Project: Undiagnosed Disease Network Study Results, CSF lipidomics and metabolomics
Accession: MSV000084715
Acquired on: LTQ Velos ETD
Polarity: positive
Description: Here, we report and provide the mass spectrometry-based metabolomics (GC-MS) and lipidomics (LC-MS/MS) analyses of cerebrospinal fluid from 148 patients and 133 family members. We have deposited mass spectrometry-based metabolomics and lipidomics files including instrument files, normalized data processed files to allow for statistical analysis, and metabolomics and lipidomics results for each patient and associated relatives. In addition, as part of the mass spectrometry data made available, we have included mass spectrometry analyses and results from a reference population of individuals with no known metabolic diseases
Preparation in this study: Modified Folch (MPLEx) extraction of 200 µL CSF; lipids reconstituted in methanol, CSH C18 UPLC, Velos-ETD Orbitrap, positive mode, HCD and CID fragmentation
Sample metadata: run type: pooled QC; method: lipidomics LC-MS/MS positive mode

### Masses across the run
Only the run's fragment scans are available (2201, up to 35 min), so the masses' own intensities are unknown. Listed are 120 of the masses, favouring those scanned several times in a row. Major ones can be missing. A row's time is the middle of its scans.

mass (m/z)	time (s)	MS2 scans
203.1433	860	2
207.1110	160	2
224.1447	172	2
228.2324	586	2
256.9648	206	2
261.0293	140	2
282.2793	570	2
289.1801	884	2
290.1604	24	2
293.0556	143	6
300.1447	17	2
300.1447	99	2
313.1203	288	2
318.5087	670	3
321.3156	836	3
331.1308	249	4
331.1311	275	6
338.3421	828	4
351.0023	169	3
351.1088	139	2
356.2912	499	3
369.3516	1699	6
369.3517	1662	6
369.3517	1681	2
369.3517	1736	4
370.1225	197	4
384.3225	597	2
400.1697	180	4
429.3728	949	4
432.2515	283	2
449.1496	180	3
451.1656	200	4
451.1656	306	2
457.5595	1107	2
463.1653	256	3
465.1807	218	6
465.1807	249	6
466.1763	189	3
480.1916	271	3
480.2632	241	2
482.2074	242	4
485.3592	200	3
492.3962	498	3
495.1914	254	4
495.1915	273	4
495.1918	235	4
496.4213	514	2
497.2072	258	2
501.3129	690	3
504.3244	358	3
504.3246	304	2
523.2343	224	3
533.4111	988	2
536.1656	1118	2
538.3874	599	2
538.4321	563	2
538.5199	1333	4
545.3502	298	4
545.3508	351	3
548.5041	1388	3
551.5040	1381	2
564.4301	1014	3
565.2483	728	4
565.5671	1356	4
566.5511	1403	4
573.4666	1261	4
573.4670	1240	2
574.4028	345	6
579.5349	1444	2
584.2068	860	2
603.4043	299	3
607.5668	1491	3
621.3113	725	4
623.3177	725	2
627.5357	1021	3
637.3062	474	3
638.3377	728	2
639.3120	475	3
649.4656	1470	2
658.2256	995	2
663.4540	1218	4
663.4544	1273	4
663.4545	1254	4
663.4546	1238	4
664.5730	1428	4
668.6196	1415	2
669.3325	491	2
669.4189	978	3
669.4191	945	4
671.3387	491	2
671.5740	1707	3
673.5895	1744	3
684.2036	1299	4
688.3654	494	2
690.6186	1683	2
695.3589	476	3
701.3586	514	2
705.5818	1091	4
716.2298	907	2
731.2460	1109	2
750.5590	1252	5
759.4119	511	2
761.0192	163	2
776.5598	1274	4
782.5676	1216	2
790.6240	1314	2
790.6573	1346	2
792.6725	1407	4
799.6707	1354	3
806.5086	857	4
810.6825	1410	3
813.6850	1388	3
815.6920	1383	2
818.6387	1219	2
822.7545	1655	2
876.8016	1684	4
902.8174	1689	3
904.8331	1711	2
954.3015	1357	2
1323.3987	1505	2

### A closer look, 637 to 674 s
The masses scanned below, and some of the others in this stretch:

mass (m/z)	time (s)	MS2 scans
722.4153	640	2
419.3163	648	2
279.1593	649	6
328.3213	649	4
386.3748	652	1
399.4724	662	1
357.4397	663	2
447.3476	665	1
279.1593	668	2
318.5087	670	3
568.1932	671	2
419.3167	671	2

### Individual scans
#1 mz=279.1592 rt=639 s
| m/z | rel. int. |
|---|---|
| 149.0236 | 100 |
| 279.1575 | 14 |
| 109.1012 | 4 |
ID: Tentatively Dibutyl phthalate, CCCCOC(=O)c1ccccc1C(=O)OCCCC or a related isomer (C16H22O4, [M+H]+). Class: Benzene and substituted derivatives.
Peak formulas, by exact mass: 149.0236 C8H5O3+; 279.1575 precursor

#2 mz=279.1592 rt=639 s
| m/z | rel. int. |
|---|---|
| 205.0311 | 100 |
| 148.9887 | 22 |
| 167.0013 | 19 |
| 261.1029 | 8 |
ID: The ion is C16H23O4+. A better scan would help confirm this. Some main peaks are unassigned, so the spectrum may be mixed.

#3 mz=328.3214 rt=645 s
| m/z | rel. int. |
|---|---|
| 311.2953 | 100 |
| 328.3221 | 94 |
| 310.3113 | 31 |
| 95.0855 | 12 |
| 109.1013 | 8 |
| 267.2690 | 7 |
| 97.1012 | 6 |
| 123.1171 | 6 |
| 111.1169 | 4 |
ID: [M+H]+ of C20H41NO2; probably NAE 18:0, CCCCCCCCCCCCCCCCCC(=O)NCCO or a near isomer. Class: Organonitrogen compounds.
Peak formulas, by exact mass: 95.0855 C7H11+; 97.1012 C7H13+; 109.1013 C8H13+; 123.1171 C9H15+; 267.2690 C18H35O+ loss of C2H7NO; 310.3113 C20H40NO+ loss of H2O; 311.2953 C20H39O2+ loss of NH3; 328.3221 precursor

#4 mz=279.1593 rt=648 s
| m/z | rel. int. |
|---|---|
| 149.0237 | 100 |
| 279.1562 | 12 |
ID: Tentatively Dibutyl phthalate, CCCCOC(=O)c1ccccc1C(=O)OCCCC or a related isomer (C16H22O4, [M+H]+). Class: Benzene and substituted derivatives.
Peak formulas, by exact mass: 149.0237 C8H5O3+

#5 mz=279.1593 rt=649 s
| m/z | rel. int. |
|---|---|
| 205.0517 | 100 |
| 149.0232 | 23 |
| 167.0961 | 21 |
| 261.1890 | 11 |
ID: Tentative composition C16H23O4+. Some main peaks are unassigned, so the spectrum may be mixed.

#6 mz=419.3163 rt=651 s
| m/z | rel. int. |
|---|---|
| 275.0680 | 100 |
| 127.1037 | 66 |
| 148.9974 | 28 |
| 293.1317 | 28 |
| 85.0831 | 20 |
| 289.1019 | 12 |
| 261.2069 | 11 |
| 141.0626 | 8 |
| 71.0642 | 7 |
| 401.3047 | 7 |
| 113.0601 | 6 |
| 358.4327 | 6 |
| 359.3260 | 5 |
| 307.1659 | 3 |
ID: Tentative composition C26H43O4+. Some main peaks are unassigned, so the spectrum may be mixed.

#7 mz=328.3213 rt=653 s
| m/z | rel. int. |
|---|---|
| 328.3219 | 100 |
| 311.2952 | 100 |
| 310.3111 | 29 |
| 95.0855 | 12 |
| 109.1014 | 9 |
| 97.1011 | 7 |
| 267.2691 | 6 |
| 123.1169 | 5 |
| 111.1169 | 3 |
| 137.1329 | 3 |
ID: [M+H]+ of C20H41NO2; probably NAE 18:0, CCCCCCCCCCCCCCCCCC(=O)NCCO or a near isomer. Class: Organonitrogen compounds.
Peak formulas, by exact mass: 95.0855 C7H11+; 97.1011 C7H13+; 109.1014 C8H13+; 123.1169 C9H15+; 267.2691 C18H35O+ loss of C2H7NO; 310.3111 C20H40NO+ loss of H2O; 311.2952 C20H39O2+ loss of NH3; 328.3219 precursor

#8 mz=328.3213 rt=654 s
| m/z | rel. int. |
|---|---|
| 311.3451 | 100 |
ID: The ion is C20H42NO2+. A better scan would help confirm this. Some main peaks are unassigned, so the spectrum may be mixed.

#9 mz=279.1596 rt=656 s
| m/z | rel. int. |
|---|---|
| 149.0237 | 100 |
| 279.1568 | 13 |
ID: Tentatively Dibutyl phthalate, CCCCOC(=O)c1ccccc1C(=O)OCCCC or a related isomer (C16H22O4, [M+H]+). Class: Benzene and substituted derivatives.
Peak formulas, by exact mass: 149.0237 C8H5O3+; 279.1568 precursor

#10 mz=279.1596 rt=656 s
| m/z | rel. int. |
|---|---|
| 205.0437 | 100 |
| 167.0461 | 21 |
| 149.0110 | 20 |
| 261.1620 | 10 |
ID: The ion is C16H23O4+. A better scan would help confirm this. Some main peaks are unassigned, so the spectrum may be mixed.

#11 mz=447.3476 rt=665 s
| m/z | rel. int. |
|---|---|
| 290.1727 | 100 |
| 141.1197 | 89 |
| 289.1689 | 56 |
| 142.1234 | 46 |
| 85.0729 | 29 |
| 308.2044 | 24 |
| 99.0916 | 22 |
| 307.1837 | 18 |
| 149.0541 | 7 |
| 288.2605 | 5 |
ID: By mass alone: 142.1234 C8H16NO+, 99.0916 C5H11N2+.

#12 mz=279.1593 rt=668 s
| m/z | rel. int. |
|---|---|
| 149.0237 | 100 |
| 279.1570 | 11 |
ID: Tentatively Dibutyl phthalate, CCCCOC(=O)c1ccccc1C(=O)OCCCC or a related isomer (C16H22O4, [M+H]+). Class: Benzene and substituted derivatives.
Peak formulas, by exact mass: 149.0237 C8H5O3+; 279.1570 precursor

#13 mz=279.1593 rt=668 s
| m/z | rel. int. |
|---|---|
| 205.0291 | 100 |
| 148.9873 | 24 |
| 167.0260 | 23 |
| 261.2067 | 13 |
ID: The ion is C16H23O4+. A better scan would help confirm this. Some main peaks are unassigned, so the spectrum may be mixed.

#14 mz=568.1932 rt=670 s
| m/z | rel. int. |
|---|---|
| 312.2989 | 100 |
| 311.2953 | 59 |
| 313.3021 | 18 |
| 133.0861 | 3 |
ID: Likely siloxane background ion. A better scan would help confirm this.

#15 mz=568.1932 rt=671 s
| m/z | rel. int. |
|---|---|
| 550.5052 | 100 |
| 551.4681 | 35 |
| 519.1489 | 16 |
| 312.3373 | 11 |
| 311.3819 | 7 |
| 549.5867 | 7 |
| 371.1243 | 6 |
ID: Likely siloxane background ion. A better scan would help confirm this.

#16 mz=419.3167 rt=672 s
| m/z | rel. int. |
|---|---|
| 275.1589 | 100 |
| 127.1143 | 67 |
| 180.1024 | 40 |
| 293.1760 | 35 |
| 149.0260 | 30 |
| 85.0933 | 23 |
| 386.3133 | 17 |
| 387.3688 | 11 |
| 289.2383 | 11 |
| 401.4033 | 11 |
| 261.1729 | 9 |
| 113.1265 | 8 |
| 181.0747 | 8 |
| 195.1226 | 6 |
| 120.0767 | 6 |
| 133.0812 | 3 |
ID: Tentative composition C26H43O4+. The call may need more than this one scan. Some main peaks are unassigned, so the spectrum may be mixed.

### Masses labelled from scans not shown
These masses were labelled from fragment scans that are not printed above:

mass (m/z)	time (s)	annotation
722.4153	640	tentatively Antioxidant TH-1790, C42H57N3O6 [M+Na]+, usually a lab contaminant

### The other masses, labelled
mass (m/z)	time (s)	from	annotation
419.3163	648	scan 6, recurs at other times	tentatively C26H43O4+ (the spectrum may be mixed) (perhaps background, or a peak's tail)
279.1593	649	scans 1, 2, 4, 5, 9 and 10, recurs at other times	tentatively Dibutyl phthalate or an isomer, C16H22O4 [M+H]+, usually a lab contaminant (perhaps background, or a peak's tail)
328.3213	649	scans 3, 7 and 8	likely NAE 18:0 or an isomer, C20H41NO2 [M+H]+
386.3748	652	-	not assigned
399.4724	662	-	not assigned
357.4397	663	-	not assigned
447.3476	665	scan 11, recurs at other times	not assigned (perhaps background, or a peak's tail)
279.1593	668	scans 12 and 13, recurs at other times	tentatively Dibutyl phthalate or an isomer, C16H22O4 [M+H]+, usually a lab contaminant (perhaps background, or a peak's tail)
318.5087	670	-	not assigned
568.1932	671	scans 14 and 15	probably a siloxane background ion
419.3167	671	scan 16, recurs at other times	tentatively C26H43O4+ (the spectrum may be mixed) (perhaps background, or a peak's tail)